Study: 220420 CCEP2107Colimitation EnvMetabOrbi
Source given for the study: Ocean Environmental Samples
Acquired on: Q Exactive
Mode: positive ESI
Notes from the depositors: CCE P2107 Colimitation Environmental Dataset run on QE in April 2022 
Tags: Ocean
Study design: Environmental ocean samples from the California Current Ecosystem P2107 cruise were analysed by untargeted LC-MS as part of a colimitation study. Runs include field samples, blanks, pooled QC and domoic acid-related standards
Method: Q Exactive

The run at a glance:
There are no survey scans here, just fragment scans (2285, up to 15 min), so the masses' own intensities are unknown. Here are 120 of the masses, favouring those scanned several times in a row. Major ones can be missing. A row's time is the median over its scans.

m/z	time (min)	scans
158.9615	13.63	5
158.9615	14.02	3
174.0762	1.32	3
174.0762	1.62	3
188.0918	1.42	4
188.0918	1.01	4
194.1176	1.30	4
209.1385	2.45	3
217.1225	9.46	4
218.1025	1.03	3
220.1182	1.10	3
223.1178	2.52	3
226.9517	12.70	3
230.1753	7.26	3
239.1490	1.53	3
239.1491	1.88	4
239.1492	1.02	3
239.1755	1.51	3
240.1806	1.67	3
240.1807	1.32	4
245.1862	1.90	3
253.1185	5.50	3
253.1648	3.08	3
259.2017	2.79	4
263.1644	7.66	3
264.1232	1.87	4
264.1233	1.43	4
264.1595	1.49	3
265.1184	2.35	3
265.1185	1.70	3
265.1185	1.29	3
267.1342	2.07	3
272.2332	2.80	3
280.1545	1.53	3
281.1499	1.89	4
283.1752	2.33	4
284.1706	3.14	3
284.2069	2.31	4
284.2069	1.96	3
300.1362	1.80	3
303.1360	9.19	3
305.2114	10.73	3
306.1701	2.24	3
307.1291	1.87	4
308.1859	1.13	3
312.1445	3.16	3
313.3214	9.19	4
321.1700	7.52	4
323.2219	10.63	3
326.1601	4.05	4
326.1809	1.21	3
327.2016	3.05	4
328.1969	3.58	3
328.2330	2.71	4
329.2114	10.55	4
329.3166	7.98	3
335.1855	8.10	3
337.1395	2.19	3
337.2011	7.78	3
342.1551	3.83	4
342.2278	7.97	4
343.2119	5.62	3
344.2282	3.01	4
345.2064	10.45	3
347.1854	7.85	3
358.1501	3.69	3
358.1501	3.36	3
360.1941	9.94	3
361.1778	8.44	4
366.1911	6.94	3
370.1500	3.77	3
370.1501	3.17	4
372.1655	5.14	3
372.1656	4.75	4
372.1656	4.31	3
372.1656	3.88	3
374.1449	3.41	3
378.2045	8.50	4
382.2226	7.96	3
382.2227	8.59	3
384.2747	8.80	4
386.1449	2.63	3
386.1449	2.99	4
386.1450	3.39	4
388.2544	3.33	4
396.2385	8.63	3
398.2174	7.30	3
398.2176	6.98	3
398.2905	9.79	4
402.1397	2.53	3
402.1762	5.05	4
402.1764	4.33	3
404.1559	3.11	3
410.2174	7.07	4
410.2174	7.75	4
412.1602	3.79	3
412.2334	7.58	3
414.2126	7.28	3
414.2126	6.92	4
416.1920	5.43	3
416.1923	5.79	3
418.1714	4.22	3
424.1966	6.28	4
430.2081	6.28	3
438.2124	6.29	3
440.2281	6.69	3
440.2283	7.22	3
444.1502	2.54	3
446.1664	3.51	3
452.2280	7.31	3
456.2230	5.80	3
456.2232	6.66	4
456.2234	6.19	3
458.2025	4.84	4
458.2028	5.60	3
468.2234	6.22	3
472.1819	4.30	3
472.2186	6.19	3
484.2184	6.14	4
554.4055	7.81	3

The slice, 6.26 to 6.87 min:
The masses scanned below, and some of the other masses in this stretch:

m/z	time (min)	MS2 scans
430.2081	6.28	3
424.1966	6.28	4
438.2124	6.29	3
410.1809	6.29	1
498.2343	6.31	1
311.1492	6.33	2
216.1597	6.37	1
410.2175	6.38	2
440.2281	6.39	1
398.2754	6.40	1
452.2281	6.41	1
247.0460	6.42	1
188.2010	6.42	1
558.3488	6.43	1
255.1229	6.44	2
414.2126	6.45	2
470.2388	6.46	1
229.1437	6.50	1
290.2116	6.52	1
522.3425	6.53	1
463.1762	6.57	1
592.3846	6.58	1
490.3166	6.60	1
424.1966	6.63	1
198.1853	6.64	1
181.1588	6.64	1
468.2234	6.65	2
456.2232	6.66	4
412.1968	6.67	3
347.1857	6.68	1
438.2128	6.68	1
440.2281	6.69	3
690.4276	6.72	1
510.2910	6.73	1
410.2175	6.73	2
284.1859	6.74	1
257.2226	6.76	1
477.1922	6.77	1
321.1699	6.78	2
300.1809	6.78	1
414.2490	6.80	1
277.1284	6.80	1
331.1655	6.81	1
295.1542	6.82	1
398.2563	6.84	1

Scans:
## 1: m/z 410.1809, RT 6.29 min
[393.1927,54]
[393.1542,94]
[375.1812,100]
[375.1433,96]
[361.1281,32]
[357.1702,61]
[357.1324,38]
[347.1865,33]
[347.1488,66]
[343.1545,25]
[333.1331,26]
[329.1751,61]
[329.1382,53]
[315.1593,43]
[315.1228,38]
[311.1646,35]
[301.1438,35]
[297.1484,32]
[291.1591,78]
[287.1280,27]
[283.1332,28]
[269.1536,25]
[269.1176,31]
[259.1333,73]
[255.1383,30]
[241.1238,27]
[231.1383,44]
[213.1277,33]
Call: Ion C20H28NO8+, likely [M+NH4]+ of C20H24O8; structure open. Confidence 0.99.
Peak assignments:
- 213.1277 C15H17O+ (C5H11NO7 lost)
- 231.1383 C15H19O2+ (C5H9NO6 lost)
- 255.1383 C17H19O2+ (C3H9NO6 lost)
- 259.1333 C16H19O3+ (C4H9NO5 lost)
- 269.1176 C17H17O3+
- 269.1536 C18H21O2+ (C2H7NO6 lost)
- 283.1332 C18H19O3+
- 287.1280 C17H19O4+ (C3H9NO4 lost)
- 291.1591 C17H23O4+ (C3H5NO4 lost)
- 297.1484 C19H21O3+
- 301.1438 C18H21O4+ (C2H7NO4 lost)
- 315.1228 C18H19O5+
- 315.1593 C19H23O4+ (CH5NO4 lost)
- 329.1382 C19H21O5+
- 333.1331 C18H21O6+ (C2H7NO2 lost)
- 347.1488 C19H23O6+ (CH5NO2 lost)
- 361.1281 C19H21O7+
- 375.1433 C20H23O7+ (H2O + NH3 lost)
- 393.1542 C20H25O8+ (NH3 lost)

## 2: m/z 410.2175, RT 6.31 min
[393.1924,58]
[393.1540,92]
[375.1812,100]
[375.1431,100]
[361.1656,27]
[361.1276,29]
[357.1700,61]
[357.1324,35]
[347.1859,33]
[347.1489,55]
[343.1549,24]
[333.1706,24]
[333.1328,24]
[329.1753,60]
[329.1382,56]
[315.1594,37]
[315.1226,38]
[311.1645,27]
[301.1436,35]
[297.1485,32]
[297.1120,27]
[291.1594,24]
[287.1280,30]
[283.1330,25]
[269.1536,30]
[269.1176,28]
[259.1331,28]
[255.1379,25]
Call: Ion C21H32NO7+, likely [M+NH4]+ of C21H28O7; structure open. Confidence 0.98.
Peak assignments:
- 259.1331 C16H19O3+ (C5H13NO4 lost)
- 269.1536 C18H21O2+
- 283.1330 C18H19O3+
- 291.1594 C17H23O4+ (C4H9NO3 lost)
- 297.1120 C18H17O4+
- 297.1485 C19H21O3+
- 301.1436 C18H21O4+
- 311.1645 C20H23O3+
- 315.1226 C18H19O5+
- 315.1594 C19H23O4+
- 329.1382 C19H21O5+
- 329.1753 C20H25O4+
- 333.1328 C18H21O6+
- 333.1706 C19H25O5+ (C2H7NO2 lost)
- 343.1549 C20H23O5+
- 347.1489 C19H23O6+
- 347.1859 C20H27O5+ (CH5NO2 lost)
- 357.1700 C21H25O5+ (2 H2O + NH3 lost)
- 361.1656 C20H25O6+
- 375.1812 C21H27O6+ (H2O + NH3 lost)
- 393.1924 C21H29O7+ (NH3 lost)

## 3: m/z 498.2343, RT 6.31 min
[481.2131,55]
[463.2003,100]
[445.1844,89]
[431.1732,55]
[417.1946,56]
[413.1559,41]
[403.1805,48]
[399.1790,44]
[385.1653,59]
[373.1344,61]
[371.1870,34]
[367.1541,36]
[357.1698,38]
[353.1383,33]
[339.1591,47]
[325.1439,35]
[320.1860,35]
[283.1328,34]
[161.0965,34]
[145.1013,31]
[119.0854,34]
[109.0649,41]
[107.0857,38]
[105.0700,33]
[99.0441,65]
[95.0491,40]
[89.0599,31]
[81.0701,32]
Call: Ion formula C24H36NO10+; adduct and structure open. Confidence 1.00.
Peak assignments:
- 81.0701 C6H9+
- 89.0599 C4H9O2+
- 95.0491 C6H7O+
- 99.0441 C5H7O2+
- 105.0700 C8H9+
- 107.0857 C8H11+
- 109.0649 C7H9O+
- 119.0854 C9H11+
- 145.1013 C11H13+
- 161.0965 C11H13O+
- 320.1860 C18H26NO4+ (C6H10O6 lost)
- 339.1591 C21H23O4+
- 353.1383 C21H21O5+
- 357.1698 C21H25O5+
- 367.1541 C22H23O5+
- 385.1653 C22H25O6+

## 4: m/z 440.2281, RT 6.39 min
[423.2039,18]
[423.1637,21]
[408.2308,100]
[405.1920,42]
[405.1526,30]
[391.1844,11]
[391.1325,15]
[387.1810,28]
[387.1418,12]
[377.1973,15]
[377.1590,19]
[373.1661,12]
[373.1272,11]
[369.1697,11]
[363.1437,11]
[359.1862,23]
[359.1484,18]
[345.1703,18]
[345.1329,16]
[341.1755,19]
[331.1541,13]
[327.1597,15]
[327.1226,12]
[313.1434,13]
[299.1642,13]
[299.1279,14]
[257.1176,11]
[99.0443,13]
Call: Ion C22H34NO8+, likely [M+NH4]+ of C22H30O8; structure open. Confidence 0.95.
Peak assignments:
- 99.0443 C5H7O2+
- 299.1642 C19H23O3+
- 313.1434 C19H21O4+
- 327.1226 C19H19O5+
- 327.1597 C20H23O4+
- 331.1541 C19H23O5+
- 341.1755 C21H25O4+
- 345.1329 C19H21O6+
- 345.1703 C20H25O5+
- 359.1484 C20H23O6+
- 359.1862 C21H27O5+
- 363.1437 C19H23O7+
- 369.1697 C22H25O5+
- 373.1661 C21H25O6+
- 377.1590 C20H25O7+
- 377.1973 C21H29O6+ (CH5NO2 lost)
- 387.1810 C22H27O6+ (2 H2O + NH3 lost)
- 405.1920 C22H29O7+ (H2O + NH3 lost)

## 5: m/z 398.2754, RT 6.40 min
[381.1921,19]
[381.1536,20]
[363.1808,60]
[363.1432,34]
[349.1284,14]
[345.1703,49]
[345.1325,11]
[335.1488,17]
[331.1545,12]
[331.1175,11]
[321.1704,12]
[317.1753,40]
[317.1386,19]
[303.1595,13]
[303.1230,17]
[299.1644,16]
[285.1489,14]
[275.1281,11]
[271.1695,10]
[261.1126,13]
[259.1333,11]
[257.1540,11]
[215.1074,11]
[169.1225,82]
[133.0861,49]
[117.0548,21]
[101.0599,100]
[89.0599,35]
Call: Ion C18H40NO8+, likely [M+NH4]+ of C18H36O8; structure open. Much of the strong signal is not assigned to this ion.

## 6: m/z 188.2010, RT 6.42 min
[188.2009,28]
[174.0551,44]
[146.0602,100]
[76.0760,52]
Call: Ion C11H26NO+, likely [M+H]+ of C11H25NO; structure open. Much of the strong signal is not assigned to this ion.

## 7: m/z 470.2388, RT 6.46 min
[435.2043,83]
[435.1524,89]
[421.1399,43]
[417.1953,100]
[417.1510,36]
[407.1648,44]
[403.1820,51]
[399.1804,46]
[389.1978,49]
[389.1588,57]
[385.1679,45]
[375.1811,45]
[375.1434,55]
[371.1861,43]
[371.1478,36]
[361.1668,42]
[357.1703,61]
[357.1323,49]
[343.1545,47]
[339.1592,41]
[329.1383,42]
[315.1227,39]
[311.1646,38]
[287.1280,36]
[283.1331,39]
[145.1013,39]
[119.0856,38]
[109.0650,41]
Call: Ion C23H36NO9+, likely [M+NH4]+ of C23H32O9; structure open.

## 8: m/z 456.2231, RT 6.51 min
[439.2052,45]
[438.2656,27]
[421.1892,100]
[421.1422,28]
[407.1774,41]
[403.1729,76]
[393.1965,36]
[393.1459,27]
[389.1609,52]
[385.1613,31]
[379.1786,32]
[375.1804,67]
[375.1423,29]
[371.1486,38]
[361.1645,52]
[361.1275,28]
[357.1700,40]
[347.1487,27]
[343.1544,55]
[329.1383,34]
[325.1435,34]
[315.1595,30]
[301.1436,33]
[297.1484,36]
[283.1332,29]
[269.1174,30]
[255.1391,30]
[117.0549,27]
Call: Ion formula C22H34NO9+; adduct and structure open. Confidence 1.00.
Peak assignments:
- 117.0549 C5H9O3+
- 297.1484 C19H21O3+
- 315.1595 C19H23O4+
- 325.1435 C20H21O4+
- 329.1383 C19H21O5+
- 343.1544 C20H23O5+
- 347.1487 C19H23O6+
- 357.1700 C21H25O5+
- 361.1645 C20H25O6+
- 371.1486 C21H23O6+
- 375.1804 C21H27O6+
- 389.1609 C21H25O7+

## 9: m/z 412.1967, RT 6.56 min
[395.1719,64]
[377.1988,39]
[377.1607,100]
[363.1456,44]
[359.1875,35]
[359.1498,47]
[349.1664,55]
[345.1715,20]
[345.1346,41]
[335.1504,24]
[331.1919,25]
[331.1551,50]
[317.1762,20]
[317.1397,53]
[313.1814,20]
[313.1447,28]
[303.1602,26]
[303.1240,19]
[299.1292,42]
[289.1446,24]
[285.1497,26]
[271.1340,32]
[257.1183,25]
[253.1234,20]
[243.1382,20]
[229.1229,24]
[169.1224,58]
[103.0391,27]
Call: Ion C20H30NO8+, likely [M+NH4]+ of C20H26O8; structure open. A better scan would help confirm this. Confidence 0.93.
Peak assignments:
- 103.0391 C4H7O3+
- 169.1224 C10H17O2+
- 229.1229 C15H17O2+ (C5H13NO6 lost)
- 243.1382 C16H19O2+ (C4H11NO6 lost)
- 253.1234 C17H17O2+
- 271.1340 C17H19O3+
- 285.1497 C18H21O3+
- 289.1446 C17H21O4+ (C3H9NO4 lost)
- 303.1240 C17H19O5+
- 303.1602 C18H23O4+ (C2H7NO4 lost)
- 313.1447 C19H21O4+
- 317.1397 C18H21O5+
- 331.1551 C19H23O5+
- 345.1346 C19H21O6+
- 359.1498 C20H23O6+ (2 H2O + NH3 lost)
- 377.1607 C20H25O7+ (H2O + NH3 lost)

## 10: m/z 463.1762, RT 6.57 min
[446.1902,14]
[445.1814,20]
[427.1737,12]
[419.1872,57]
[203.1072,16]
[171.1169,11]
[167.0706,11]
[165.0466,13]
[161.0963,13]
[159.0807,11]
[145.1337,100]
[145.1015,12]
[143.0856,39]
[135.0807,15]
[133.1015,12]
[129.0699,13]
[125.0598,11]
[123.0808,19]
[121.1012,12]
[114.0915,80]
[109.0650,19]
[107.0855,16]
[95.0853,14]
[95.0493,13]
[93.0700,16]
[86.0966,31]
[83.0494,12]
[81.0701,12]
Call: Precursor loses CO2 to 419.1872. Small ions: 171.1169 C13H15+, 167.0706 C9H11O3+, 145.1337 C7H17N2O+, 145.1015 C11H13+, 143.0856 C11H11+, 135.0807 C9H11O+, 129.0699 C10H9+, 125.0598 C7H9O2+, 123.0808 C8H11O+, 121.1012 C9H13+, 114.0915 C6H12NO+, 109.0650 C7H9O+, 107.0855 C8H11+, 95.0853 C7H11+, 95.0493 C6H7O+, 93.0700 C7H9+, 86.0966 C5H12N+, 83.0494 C5H7O+, 81.0701 C6H9+. No confident formula. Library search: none.

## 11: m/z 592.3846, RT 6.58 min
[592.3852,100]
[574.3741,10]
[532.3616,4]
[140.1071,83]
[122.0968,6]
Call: Best ion formula, uncertain: C33H54NO8+. A better scan would help confirm this. Confidence 0.87.
Peak assignments:
- 122.0968 C8H12N+
- 140.1071 C8H14NO+
- 574.3741 C33H52NO7+ (H2O lost)
- 592.3852 C33H54NO8+ precursor

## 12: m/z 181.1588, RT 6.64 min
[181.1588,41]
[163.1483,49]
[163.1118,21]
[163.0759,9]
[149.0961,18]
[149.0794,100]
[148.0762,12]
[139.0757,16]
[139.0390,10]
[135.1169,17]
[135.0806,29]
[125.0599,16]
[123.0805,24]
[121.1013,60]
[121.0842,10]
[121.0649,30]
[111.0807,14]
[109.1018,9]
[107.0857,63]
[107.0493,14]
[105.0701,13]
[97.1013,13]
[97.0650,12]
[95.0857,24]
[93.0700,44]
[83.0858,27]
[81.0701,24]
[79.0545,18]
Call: Ion formula C12H21O+; adduct and structure open. Confidence 1.00.
Peak assignments:
- 79.0545 C6H7+ (C6H14O lost)
- 81.0701 C6H9+ (C6H12O lost)
- 83.0858 C6H11+ (C6H10O lost)
- 93.0700 C7H9+ (C5H12O lost)
- 95.0857 C7H11+ (C5H10O lost)
- 97.0650 C6H9O+ (C6H12 lost)
- 97.1013 C7H13+ (C5H8O lost)
- 107.0857 C8H11+ (C4H10O lost)
- 109.1018 C8H13+ (C4H8O lost)
- 111.0807 C7H11O+ (C5H10 lost)
- 121.1013 C9H13+ (C3H8O lost)
- 123.0805 C8H11O+ (C4H10 lost)
- 135.1169 C10H15+ (C2H6O lost)
- 163.1483 C12H19+ (H2O lost)
- 181.1588 C12H21O+ precursor

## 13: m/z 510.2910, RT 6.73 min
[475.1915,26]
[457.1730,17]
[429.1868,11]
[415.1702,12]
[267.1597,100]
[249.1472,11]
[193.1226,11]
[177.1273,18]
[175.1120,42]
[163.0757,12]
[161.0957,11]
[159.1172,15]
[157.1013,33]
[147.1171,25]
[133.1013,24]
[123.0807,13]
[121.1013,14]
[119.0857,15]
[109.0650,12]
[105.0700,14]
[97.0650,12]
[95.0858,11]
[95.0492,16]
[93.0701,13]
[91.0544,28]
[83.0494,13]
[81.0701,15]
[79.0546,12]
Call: Best ion formula, uncertain: C23H44NO11+. Confidence 0.75.
Peak assignments:
- 79.0546 C6H7+
- 81.0701 C6H9+
- 83.0494 C5H7O+
- 91.0544 C7H7+
- 93.0701 C7H9+
- 95.0492 C6H7O+
- 95.0858 C7H11+
- 97.0650 C6H9O+
- 105.0700 C8H9+
- 109.0650 C7H9O+
- 119.0857 C9H11+
- 121.1013 C9H13+
- 123.0807 C8H11O+
- 147.1171 C11H15+
- 157.1013 C12H13+
- 159.1172 C12H15+
- 161.0957 C11H13O+
- 163.0757 C10H11O2+
- 175.1120 C12H15O+
- 177.1273 C12H17O+
- 193.1226 C12H17O2+
- 267.1597 C15H23O4+

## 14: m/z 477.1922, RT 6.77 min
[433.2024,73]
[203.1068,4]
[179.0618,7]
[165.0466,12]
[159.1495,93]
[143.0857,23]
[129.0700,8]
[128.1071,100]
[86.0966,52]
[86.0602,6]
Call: Precursor loses CO2 to 433.2024. Small ions: 159.1495 C8H19N2O+, 143.0857 C11H11+, 129.0700 C10H9+, 128.1071 C7H14NO+, 86.0966 C5H12N+, 86.0602 C4H8NO+. No confident formula. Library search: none.

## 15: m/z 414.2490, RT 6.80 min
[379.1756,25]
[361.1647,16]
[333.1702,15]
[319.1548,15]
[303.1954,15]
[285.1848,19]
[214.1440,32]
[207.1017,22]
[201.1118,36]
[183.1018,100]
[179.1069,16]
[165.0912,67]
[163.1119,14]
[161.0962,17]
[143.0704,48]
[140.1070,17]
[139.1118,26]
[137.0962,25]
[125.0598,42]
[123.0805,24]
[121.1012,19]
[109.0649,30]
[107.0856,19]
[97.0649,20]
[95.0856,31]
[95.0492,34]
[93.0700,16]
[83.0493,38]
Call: Ion C21H36NO7+, likely [M+H]+ of C21H35NO7; structure open. Confidence 0.90.
Peak assignments:
- 83.0493 C5H7O+
- 93.0700 C7H9+
- 95.0492 C6H7O+
- 95.0856 C7H11+
- 97.0649 C6H9O+
- 107.0856 C8H11+
- 109.0649 C7H9O+
- 121.1012 C9H13+
- 123.0805 C8H11O+
- 125.0598 C7H9O2+
- 137.0962 C9H13O+
- 139.1118 C9H15O+
- 140.1070 C8H14NO+
- 143.0704 C7H11O3+
- 161.0962 C11H13O+
- 163.1119 C11H15O+
- 165.0912 C10H13O2+
- 179.1069 C11H15O2+
- 183.1018 C10H15O3+
- 201.1118 C10H17O4+
- 207.1017 C12H15O3+
- 214.1440 C11H20NO3+
- 285.1848 C19H25O2+
- 303.1954 C19H27O3+
- 319.1548 C18H23O5+
- 333.1702 C19H25O5+

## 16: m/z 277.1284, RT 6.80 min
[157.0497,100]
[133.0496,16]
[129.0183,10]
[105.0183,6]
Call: Triethyl citrate, C12H20O7, [M+H]+, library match (level 2). SMILES CCOC(=O)CC(O)(CC(=O)OCC)C(=O)OCC.
Peak assignments:
- 105.0183 C3H5O4+ (C9H16O3 lost)
- 129.0183 C5H5O4+ (C7H16O3 lost)
- 133.0496 C5H9O4+ (C7H12O3 lost)
- 157.0497 C7H9O4+ (C5H12O3 lost)

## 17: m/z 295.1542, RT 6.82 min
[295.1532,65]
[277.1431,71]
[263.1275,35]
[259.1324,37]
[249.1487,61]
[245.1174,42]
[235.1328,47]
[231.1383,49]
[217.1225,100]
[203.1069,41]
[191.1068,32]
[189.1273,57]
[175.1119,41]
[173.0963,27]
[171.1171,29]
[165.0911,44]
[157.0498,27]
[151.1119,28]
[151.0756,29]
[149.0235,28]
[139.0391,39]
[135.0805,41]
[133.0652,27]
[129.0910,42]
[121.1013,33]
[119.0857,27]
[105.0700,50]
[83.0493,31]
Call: Ion C16H23O5+, likely [M+H]+ of C16H22O5; structure open. Confidence 0.85.
Peak assignments:
- 83.0493 C5H7O+
- 105.0700 C8H9+ (C8H14O5 lost)
- 119.0857 C9H11+ (C7H12O5 lost)
- 121.1013 C9H13+ (C7H10O5 lost)
- 129.0910 C7H13O2+ (C9H10O3 lost)
- 133.0652 C9H9O+ (C7H14O4 lost)
- 135.0805 C9H11O+ (C7H12O4 lost)
- 139.0391 C7H7O3+ (C9H16O2 lost)
- 149.0235 C8H5O3+ (C8H18O2 lost)
- 151.0756 C9H11O2+ (C7H12O3 lost)
- 151.1119 C10H15O+ (C6H8O4 lost)
- 157.0498 C7H9O4+ (C9H14O lost)
- 165.0911 C10H13O2+ (C6H10O3 lost)
- 171.1171 C13H15+ (C3H8O5 lost)
- 173.0963 C12H13O+ (C4H10O4 lost)
- 175.1119 C12H15O+ (C4H8O4 lost)
- 189.1273 C13H17O+ (C3H6O4 lost)
- 191.1068 C12H15O2+ (C4H8O3 lost)
- 203.1069 C13H15O2+ (C3H8O3 lost)
- 217.1225 C14H17O2+ (C2H6O3 lost)
- 231.1383 C15H19O2+ (CH2O2 + H2O lost)
- 235.1328 C14H19O3+ (C2H4O2 lost)
- 245.1174 C15H17O3+
- 249.1487 C15H21O3+ (CH2O2 lost)
- 259.1324 C16H19O3+ (2 H2O lost)
- 263.1275 C15H19O4+ (CH4O lost)
- 277.1431 C16H21O4+ (H2O lost)
- 295.1532 C16H23O5+ precursor

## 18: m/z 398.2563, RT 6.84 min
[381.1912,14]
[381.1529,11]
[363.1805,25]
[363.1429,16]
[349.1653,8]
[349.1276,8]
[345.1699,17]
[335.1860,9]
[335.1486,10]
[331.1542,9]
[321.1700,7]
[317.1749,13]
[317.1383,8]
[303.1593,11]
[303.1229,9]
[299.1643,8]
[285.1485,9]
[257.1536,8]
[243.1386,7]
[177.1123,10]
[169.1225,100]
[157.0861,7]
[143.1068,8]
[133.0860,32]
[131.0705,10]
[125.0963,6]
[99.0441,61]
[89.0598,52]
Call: Small ions: 169.1225 C10H17O2+, 157.0861 C8H13O3+, 143.1068 C8H15O2+, 131.0705 C6H11O3+, 125.0963 C8H13O+, 99.0441 C5H7O2+, 89.0598 C4H9O2+. No confident formula. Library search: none.

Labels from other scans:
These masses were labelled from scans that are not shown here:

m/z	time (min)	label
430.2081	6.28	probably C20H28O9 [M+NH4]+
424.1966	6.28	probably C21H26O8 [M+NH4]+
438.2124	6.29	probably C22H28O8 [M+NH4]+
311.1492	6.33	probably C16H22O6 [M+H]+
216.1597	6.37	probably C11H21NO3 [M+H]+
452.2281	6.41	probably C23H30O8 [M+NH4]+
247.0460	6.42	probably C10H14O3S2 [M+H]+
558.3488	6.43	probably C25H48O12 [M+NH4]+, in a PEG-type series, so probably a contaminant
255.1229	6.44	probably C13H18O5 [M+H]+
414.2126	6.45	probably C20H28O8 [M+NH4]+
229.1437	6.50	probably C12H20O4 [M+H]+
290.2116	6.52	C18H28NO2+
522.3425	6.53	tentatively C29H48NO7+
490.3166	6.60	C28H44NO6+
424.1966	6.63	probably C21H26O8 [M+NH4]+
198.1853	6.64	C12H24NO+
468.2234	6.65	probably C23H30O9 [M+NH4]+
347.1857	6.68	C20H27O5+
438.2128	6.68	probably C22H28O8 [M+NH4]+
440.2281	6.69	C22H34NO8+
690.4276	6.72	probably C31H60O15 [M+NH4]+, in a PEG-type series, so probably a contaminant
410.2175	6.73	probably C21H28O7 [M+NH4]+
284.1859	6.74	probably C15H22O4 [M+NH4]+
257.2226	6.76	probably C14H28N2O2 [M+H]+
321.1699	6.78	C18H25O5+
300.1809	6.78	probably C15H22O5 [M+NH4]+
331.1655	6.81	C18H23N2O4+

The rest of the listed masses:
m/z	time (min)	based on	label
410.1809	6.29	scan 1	probably C20H24O8 [M+NH4]+
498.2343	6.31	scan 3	C24H36NO10+
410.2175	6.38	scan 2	probably C21H28O7 [M+NH4]+
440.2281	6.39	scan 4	probably C22H30O8 [M+NH4]+
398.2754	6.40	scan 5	probably C18H36O8 [M+NH4]+ (the spectrum may be mixed)
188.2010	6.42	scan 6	probably C11H25NO [M+H]+ (the spectrum may be mixed)
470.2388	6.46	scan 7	probably C23H32O9 [M+NH4]+
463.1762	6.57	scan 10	no label
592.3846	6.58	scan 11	tentatively C33H54NO8+
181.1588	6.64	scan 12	C12H21O+
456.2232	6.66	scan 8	C22H34NO9+
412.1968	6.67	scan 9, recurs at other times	probably C20H26O8 [M+NH4]+ (perhaps background, or a peak's tail)
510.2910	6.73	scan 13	tentatively C23H44NO11+
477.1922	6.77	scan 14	no label
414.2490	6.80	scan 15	probably C21H35NO7 [M+H]+
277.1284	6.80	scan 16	putatively Triethyl citrate, C12H20O7 [M+H]+, usually a lab contaminant
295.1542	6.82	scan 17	probably C16H22O5 [M+H]+
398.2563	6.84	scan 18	no label